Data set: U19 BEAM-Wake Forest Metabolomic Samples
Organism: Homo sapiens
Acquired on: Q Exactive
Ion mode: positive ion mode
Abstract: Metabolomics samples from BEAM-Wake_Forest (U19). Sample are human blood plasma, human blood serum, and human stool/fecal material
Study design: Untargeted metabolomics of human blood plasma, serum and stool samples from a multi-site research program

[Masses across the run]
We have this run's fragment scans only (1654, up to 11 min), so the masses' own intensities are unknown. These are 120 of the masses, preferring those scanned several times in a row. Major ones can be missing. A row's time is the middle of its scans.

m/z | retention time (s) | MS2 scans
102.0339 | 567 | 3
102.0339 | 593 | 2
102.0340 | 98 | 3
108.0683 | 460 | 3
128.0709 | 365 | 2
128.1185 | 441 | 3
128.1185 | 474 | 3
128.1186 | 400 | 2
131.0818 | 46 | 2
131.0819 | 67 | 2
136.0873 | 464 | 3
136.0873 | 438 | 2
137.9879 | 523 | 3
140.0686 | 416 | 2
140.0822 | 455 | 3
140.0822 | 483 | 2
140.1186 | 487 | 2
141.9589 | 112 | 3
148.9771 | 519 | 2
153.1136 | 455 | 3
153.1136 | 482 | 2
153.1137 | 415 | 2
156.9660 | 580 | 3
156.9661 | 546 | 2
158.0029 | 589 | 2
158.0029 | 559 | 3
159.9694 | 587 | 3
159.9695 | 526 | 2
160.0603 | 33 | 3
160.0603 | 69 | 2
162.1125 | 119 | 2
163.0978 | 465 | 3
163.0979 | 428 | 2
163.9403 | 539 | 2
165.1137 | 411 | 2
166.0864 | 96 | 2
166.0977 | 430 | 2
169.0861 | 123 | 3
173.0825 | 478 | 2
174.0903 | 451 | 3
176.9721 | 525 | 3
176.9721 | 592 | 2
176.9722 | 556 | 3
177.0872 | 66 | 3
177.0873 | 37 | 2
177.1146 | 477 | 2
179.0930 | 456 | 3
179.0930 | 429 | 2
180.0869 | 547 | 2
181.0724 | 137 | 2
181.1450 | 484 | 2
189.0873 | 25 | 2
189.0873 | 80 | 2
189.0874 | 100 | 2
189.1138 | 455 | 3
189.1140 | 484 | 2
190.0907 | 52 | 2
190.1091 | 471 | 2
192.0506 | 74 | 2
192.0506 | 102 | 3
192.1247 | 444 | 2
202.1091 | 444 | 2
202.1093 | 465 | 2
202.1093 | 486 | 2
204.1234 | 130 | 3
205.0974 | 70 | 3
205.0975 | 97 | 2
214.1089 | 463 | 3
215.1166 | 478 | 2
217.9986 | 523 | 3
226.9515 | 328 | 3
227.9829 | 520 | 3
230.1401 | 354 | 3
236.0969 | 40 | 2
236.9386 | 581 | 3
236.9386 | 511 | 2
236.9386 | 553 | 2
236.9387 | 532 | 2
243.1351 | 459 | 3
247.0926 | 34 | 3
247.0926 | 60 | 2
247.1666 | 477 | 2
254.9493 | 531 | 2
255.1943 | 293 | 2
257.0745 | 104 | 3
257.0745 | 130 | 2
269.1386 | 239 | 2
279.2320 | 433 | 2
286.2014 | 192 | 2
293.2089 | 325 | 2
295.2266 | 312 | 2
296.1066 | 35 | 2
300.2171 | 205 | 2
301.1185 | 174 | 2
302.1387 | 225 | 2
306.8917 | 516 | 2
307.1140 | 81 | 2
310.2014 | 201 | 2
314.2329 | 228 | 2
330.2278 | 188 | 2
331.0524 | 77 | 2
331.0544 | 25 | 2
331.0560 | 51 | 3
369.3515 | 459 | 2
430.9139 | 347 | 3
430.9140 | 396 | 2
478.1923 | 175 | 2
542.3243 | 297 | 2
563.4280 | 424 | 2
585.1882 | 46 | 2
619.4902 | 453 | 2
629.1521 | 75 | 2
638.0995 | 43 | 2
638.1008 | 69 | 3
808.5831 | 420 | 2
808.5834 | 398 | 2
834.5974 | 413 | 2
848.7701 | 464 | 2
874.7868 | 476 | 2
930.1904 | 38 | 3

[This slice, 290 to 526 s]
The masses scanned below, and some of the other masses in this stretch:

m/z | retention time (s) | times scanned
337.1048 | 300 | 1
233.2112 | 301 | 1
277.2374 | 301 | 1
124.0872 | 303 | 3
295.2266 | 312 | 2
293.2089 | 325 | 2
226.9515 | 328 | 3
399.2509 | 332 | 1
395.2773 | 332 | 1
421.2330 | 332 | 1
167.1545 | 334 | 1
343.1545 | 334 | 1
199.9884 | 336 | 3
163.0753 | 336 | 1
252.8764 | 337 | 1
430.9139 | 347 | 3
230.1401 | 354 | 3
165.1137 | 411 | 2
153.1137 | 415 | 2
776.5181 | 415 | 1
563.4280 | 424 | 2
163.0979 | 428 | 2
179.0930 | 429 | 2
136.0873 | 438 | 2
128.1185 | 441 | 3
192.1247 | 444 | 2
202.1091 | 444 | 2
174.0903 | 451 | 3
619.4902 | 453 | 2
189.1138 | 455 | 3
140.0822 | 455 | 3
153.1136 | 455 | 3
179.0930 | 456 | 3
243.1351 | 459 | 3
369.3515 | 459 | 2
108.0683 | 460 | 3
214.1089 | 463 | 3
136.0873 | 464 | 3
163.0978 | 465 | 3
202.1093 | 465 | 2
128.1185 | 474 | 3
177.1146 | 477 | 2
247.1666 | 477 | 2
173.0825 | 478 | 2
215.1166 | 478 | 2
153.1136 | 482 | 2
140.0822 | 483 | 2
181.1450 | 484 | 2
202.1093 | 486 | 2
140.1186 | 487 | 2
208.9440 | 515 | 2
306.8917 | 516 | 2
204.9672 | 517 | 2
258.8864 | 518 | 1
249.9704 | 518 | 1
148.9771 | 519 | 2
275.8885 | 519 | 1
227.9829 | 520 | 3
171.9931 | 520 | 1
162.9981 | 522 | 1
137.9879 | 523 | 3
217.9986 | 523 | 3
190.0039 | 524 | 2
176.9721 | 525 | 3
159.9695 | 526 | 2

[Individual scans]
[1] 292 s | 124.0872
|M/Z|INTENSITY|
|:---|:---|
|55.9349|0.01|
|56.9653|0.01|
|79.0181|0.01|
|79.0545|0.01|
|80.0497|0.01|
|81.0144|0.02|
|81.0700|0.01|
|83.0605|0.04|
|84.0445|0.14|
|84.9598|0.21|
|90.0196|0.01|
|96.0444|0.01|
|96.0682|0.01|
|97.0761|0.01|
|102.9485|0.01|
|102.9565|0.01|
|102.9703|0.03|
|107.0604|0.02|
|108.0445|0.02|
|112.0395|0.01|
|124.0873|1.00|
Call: Tentative composition C6H10N3+. The call may need more than this one scan.

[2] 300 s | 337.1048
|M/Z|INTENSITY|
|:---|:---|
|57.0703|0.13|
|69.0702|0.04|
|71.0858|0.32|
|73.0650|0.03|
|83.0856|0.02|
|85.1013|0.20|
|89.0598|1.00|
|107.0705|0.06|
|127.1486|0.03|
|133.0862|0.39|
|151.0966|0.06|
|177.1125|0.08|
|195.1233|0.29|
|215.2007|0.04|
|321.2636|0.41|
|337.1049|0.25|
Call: Tentative composition C18H18NaO5+. Another ion of the same compound would help confirm this.
Annotated peaks: 57.0703: C4H9+ | 69.0702: C5H9+ | 71.0858: C5H11+ | 85.1013: C6H13+ | 107.0705: C4H11O3+ | 337.1049: C18H18NaO5+ precursor

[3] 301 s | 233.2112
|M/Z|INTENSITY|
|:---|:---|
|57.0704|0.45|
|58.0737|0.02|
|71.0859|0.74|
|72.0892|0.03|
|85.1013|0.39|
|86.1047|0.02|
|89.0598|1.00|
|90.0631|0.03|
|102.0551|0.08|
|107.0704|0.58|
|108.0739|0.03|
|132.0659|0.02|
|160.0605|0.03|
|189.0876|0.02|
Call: Tentatively 2-(2-nonoxyethoxy)ethanol, CCCCCCCCCOCCOCCO (C13H28O3, [M+H]+). Likely class: Organooxygen compounds.
Annotated peaks: 57.0704: C4H9+ | 71.0859: C5H11+ | 85.1013: C6H13+ | 107.0704: C4H11O3+
Chance of each structure for C13H28O3 [M+H]+: 2-(2-nonoxyethoxy)ethanol, CCCCCCCCCOCCOCCO 57% | 2-[2-(7-methyloctoxy)ethoxy]ethanol, CC(C)CCCCCCOCCOCCO 4% | none of these 39%

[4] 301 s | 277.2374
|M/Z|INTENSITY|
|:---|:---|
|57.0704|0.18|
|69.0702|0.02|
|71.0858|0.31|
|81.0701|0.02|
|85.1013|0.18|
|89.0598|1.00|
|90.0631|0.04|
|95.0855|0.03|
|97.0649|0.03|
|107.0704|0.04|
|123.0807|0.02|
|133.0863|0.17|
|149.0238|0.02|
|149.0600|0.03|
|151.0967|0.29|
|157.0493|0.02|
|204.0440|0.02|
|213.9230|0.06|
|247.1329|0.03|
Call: Tentatively 2-[2-(2-nonoxyethoxy)ethoxy]ethanol, CCCCCCCCCOCCOCCOCCO (C15H32O4, [M+H]+). Likely class: Organooxygen compounds.
Annotated peaks: 57.0704: C4H9+ | 71.0858: C5H11+ | 85.1013: C6H13+ | 107.0704: C4H11O3+ | 151.0967: C6H15O4+
Chance of each structure for C15H32O4 [M+H]+: 2-[2-(2-nonoxyethoxy)ethoxy]ethanol, CCCCCCCCCOCCOCCOCCO 66% | none of these 34%

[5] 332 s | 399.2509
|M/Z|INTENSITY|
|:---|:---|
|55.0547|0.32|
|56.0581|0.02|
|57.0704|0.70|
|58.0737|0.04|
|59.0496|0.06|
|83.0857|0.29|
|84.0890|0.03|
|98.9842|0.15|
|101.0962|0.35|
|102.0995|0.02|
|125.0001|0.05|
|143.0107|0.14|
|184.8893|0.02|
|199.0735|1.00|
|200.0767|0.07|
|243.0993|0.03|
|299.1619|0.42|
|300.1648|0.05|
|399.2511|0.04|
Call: Tri(butoxyethyl)phosphate, CCCCOCCOP(=O)(OCCOCCCC)OCCOCCCC; C18H39O7P, [M+H]+. No standard was run. Likely class: Organic phosphoric acids and derivatives.
Annotated peaks: 55.0547: C4H7+ | 57.0704: C4H9+ | 59.0496: C3H7O+ | 83.0857: C6H11+ | 98.9842: H4O4P+ | 101.0962: C6H13O+ | 125.0001: C2H6O4P+ | 143.0107: C2H8O5P+ | 199.0735: C6H16O5P+ | 299.1619: C12H28O6P+ | 399.2511: C18H40O7P+ precursor
Chance of each structure for C18H39O7P [M+H]+: Tri(butoxyethyl)phosphate, CCCCOCCOP(=O)(OCCOCCCC)OCCOCCCC 96% | none of these 4%

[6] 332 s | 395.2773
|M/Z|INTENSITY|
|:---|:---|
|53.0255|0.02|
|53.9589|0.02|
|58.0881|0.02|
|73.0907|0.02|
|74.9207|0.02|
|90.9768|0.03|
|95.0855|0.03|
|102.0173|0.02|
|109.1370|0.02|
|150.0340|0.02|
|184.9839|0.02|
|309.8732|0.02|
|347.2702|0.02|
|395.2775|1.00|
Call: Tentative composition C21H40NaO5+. Another ion of the same compound would help confirm this.

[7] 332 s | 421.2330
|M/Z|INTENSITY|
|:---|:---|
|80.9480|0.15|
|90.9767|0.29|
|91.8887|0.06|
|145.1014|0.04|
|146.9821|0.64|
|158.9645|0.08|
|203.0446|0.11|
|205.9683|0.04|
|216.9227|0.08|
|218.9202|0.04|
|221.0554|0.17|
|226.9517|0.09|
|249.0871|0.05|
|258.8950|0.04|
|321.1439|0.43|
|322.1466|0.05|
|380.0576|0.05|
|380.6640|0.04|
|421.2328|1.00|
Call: Elutes with scan 5, and together they fit one molecule, C18H39O7P, as [M+H]+ there and [M+Na]+ here. [M+Na]+ of C18H39O7P; probably Tri(butoxyethyl)phosphate, CCCCOCCOP(=O)(OCCOCCCC)OCCOCCCC or a near isomer. Likely class: Organic phosphoric acids and derivatives. A better scan would help confirm this.
Annotated peaks: 145.1014: C11H13+ | 146.9821: C2H5NaO4P+ | 203.0446: C6H13NaO4P+ | 221.0554: C6H15NaO5P+ | 249.0871: C8H19NaO5P+ | 321.1439: C12H27NaO6P+ | 421.2328: C18H39NaO7P+ precursor
Chance of each structure for C18H39O7P [M+Na]+: Tri(butoxyethyl)phosphate, CCCCOCCOP(=O)(OCCOCCCC)OCCOCCCC 47% | none of these 53%

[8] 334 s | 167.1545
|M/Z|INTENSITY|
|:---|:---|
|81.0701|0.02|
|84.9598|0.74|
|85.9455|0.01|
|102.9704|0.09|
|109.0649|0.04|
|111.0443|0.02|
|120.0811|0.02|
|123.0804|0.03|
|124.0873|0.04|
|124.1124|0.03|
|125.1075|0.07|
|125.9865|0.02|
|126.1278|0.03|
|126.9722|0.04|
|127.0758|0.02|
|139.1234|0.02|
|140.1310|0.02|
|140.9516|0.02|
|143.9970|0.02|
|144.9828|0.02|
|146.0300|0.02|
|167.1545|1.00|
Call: Tentative composition C10H19N2+. The call may need more than this one scan.

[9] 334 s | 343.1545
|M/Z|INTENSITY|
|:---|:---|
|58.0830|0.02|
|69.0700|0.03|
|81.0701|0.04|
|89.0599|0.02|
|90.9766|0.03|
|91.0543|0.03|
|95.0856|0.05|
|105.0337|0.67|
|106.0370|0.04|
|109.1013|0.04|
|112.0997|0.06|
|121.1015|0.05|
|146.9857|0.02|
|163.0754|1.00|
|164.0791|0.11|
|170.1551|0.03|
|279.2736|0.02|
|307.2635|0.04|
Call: Tentatively Di(propylene glycol) dibenzoate, CC(COCC(C)OC(=O)c1ccccc1)OC(=O)c1ccccc1 (C20H22O5, [M+H]+). Likely class: Benzene and substituted derivatives.
Annotated peaks: 81.0701: C6H9+ | 95.0856: C7H11+ | 105.0337: C7H5O+ | 121.1015: C9H13+ | 163.0754: C10H11O2+
Chance of each structure for C20H22O5 [M+H]+: Di(propylene glycol) dibenzoate, CC(COCC(C)OC(=O)c1ccccc1)OC(=O)c1ccccc1 59% | 2-(2-benzoyloxypropoxy)propyl benzoate, CC(COC(=O)c1ccccc1)OCC(C)OC(=O)c1ccccc1 11% | 3-(3-benzoyloxypropoxy)propyl benzoate, O=C(OCCCOCCCOC(=O)c1ccccc1)c1ccccc1 10% | 2-(1-benzoyloxypropan-2-yloxy)propyl benzoate, CC(COC(=O)c1ccccc1)OC(C)COC(=O)c1ccccc1 9% | none of these 11%

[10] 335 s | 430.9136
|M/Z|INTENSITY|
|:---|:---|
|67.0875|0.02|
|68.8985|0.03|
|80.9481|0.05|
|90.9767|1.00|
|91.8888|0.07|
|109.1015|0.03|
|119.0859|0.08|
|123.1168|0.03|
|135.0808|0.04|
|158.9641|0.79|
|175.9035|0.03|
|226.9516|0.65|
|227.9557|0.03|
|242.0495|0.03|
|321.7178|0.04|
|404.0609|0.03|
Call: Reads as salt cluster ion.

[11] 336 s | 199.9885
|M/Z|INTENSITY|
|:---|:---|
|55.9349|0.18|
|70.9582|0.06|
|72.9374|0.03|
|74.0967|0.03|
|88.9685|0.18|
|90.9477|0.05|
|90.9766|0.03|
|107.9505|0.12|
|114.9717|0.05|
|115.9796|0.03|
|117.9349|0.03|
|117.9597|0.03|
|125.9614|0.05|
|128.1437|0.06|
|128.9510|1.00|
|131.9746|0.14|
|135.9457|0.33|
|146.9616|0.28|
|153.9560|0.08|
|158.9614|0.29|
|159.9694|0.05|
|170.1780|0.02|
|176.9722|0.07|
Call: Reads as inorganic or metal-containing ion.

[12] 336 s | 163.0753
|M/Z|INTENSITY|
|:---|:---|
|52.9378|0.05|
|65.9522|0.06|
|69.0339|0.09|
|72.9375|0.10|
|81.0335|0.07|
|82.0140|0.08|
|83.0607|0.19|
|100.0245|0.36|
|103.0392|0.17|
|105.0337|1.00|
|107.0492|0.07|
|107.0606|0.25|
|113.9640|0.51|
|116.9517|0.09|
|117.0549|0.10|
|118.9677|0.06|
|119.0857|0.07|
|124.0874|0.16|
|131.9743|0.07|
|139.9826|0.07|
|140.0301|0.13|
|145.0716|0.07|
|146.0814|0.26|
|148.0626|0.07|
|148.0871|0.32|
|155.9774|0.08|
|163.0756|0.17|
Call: Composition C10H11O2+; not identified further. May be an in-source fragment. Some main peaks are unassigned, so the spectrum may be mixed.

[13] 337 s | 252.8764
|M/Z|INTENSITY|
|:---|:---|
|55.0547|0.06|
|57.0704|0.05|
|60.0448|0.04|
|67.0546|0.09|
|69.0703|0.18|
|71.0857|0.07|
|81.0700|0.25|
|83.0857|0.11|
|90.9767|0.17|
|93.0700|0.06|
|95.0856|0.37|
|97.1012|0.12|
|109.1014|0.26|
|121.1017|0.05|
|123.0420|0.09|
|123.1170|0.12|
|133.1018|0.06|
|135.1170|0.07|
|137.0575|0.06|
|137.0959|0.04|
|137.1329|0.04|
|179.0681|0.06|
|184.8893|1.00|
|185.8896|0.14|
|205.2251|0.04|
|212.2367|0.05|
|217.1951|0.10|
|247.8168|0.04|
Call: Reads as inorganic or metal-containing ion. A better scan would help confirm this.

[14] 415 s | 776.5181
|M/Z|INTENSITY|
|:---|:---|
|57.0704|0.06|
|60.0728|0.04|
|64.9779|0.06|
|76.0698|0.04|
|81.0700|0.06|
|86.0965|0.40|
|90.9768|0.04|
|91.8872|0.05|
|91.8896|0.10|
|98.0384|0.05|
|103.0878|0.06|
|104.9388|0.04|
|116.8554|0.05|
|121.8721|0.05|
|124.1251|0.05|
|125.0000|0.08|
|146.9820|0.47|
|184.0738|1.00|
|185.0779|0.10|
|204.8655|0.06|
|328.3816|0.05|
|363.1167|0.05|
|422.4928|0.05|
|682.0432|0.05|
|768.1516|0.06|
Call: Composition C42H76NNaO8P+; not identified further. Likely class: Glycerophospholipids. A better scan would help confirm this.
Annotated peaks: 57.0704: C4H9+ | 81.0700: C6H9+ | 86.0965: C5H12N+ | 146.9820: C2H5NaO4P+

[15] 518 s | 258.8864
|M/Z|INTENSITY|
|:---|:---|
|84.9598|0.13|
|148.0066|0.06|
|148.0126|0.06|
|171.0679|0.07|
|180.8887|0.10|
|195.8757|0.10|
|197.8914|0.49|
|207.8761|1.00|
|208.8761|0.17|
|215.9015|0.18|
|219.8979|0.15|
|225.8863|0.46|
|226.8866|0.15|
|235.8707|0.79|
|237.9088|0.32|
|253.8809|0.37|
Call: Reads as inorganic or metal-containing ion.

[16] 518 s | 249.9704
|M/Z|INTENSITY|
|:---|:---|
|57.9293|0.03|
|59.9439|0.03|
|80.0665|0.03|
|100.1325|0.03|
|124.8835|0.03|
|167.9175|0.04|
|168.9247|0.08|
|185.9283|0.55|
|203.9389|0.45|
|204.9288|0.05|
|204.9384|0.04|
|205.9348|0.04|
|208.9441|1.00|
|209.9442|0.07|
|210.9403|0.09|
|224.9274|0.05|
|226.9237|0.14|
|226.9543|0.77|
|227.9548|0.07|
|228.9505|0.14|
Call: Reads as inorganic or metal-containing ion.

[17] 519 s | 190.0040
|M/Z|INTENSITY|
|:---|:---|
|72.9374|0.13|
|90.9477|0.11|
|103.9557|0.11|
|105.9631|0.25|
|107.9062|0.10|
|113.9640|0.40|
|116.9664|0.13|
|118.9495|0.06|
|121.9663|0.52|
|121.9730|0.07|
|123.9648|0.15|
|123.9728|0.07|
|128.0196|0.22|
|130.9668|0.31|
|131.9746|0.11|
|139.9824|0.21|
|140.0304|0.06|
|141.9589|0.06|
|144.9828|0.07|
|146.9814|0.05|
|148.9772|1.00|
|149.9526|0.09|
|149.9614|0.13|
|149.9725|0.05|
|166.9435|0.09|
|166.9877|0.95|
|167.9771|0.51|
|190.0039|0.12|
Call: Reads as inorganic or metal-containing ion.

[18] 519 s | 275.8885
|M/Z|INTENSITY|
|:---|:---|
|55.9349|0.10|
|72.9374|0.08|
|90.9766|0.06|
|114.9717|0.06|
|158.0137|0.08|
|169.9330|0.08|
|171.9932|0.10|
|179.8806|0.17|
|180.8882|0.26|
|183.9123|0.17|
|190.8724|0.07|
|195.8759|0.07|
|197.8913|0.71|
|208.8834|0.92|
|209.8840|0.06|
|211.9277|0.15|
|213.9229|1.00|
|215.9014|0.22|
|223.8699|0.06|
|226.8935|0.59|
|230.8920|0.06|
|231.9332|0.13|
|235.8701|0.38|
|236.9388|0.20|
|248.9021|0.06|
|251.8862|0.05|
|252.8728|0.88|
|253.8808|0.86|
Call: Reads as inorganic or metal-containing ion.

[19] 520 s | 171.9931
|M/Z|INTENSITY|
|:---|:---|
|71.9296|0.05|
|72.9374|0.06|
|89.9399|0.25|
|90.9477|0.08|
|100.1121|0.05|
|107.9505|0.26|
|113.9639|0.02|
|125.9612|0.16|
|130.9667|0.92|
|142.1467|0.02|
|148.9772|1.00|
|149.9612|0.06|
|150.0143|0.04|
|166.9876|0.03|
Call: Reads as inorganic or metal-containing ion.

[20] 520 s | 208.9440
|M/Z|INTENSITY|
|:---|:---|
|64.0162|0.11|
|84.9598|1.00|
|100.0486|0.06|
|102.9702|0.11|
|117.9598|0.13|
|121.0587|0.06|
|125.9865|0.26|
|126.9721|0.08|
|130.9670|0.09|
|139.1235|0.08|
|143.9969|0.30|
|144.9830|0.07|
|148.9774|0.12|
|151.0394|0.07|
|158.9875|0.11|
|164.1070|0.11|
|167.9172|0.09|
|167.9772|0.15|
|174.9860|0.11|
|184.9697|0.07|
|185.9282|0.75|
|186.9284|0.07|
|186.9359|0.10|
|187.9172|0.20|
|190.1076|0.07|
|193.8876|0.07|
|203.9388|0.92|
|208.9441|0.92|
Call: Reads as inorganic or metal-containing ion.

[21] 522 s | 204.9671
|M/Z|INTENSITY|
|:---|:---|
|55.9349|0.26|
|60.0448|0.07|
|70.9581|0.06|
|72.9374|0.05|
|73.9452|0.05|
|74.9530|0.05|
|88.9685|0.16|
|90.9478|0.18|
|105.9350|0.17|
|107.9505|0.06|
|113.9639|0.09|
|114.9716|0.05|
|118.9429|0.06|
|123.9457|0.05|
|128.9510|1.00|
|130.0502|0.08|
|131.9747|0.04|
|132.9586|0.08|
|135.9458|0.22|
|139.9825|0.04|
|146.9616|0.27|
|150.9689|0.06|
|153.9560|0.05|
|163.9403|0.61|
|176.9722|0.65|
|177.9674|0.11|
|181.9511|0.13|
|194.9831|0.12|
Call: Reads as inorganic or metal-containing ion.

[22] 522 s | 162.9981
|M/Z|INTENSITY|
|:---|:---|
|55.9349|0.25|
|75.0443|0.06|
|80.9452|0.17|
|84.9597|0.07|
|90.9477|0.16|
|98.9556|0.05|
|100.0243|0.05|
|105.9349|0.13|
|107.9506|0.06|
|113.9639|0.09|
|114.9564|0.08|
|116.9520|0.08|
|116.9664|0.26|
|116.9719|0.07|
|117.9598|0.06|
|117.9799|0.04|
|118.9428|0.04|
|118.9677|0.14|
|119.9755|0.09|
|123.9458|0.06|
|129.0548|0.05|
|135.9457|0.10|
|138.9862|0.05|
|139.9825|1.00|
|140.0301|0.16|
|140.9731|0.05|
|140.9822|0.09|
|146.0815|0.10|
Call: Reads as inorganic or metal-containing ion.

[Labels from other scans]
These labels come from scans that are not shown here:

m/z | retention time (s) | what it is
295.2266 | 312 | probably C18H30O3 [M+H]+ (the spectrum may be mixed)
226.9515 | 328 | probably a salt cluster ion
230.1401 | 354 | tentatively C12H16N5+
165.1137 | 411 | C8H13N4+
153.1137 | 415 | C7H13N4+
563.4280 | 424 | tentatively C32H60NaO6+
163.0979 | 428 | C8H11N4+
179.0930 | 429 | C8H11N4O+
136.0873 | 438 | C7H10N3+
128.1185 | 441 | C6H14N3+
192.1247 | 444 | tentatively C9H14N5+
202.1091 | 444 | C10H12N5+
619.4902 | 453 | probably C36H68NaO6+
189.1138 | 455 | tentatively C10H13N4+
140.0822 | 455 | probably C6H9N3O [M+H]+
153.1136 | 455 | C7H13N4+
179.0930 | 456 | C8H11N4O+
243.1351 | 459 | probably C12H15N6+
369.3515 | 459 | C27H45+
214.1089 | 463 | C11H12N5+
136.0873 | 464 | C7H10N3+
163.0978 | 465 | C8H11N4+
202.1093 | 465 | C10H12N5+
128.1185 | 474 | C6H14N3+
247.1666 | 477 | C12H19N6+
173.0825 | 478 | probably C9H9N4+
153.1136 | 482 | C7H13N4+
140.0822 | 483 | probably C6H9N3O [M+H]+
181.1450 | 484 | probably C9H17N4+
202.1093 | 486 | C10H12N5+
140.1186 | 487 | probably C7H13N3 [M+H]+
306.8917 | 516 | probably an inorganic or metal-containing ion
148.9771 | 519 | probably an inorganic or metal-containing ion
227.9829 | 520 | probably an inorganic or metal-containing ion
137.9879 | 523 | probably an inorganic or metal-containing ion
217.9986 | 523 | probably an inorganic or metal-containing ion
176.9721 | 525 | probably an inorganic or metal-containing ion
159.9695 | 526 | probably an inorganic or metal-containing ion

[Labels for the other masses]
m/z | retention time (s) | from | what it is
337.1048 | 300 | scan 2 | tentatively C18H18NaO5+
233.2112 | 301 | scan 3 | tentatively 2-(2-nonoxyethoxy)ethanol, C13H28O3 [M+H]+, usually a lab contaminant
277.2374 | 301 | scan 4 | tentatively 2-[2-(2-nonoxyethoxy)ethoxy]ethanol, C15H32O4 [M+H]+, usually a lab contaminant
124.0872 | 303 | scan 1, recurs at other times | tentatively C6H10N3+ (perhaps background, or a peak's tail)
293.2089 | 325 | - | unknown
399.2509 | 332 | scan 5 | Tri(butoxyethyl)phosphate, C18H39O7P [M+H]+, usually a lab contaminant
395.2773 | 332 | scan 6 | tentatively C21H40NaO5+
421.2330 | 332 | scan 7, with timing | probably [M+Na]+ of the molecule that gives 399.2509 (Tri(butoxyethyl)phosphate), usually a lab contaminant
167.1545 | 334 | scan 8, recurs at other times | tentatively C10H19N2+ (perhaps background, or a peak's tail)
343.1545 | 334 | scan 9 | tentatively Di(propylene glycol) dibenzoate, C20H22O5 [M+H]+, usually a lab contaminant
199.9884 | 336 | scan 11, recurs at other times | probably an inorganic or metal-containing ion (perhaps background, or a peak's tail)
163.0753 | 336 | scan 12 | probably C10H11O2+ (the spectrum may be mixed)
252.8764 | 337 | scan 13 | probably an inorganic or metal-containing ion
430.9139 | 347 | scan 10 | probably a salt cluster ion
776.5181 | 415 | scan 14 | probably C42H76NNaO8P+
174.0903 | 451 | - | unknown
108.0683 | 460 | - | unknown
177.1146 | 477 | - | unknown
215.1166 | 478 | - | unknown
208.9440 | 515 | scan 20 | probably an inorganic or metal-containing ion
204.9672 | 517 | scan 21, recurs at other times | probably an inorganic or metal-containing ion (perhaps background, or a peak's tail)
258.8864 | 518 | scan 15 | probably an inorganic or metal-containing ion
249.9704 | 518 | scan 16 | probably an inorganic or metal-containing ion
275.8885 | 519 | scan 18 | probably an inorganic or metal-containing ion
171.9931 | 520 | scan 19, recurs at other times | probably an inorganic or metal-containing ion (perhaps background, or a peak's tail)
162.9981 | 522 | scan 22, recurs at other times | probably an inorganic or metal-containing ion (perhaps background, or a peak's tail)
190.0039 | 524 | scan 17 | probably an inorganic or metal-containing ion

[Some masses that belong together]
- At 332 s, 2 masses probably come from one molecule, Tri(butoxyethyl)phosphate (C18H39O7P), usually a lab contaminant: 399.2509 [M+H]+ and 421.2330 [M+Na]+.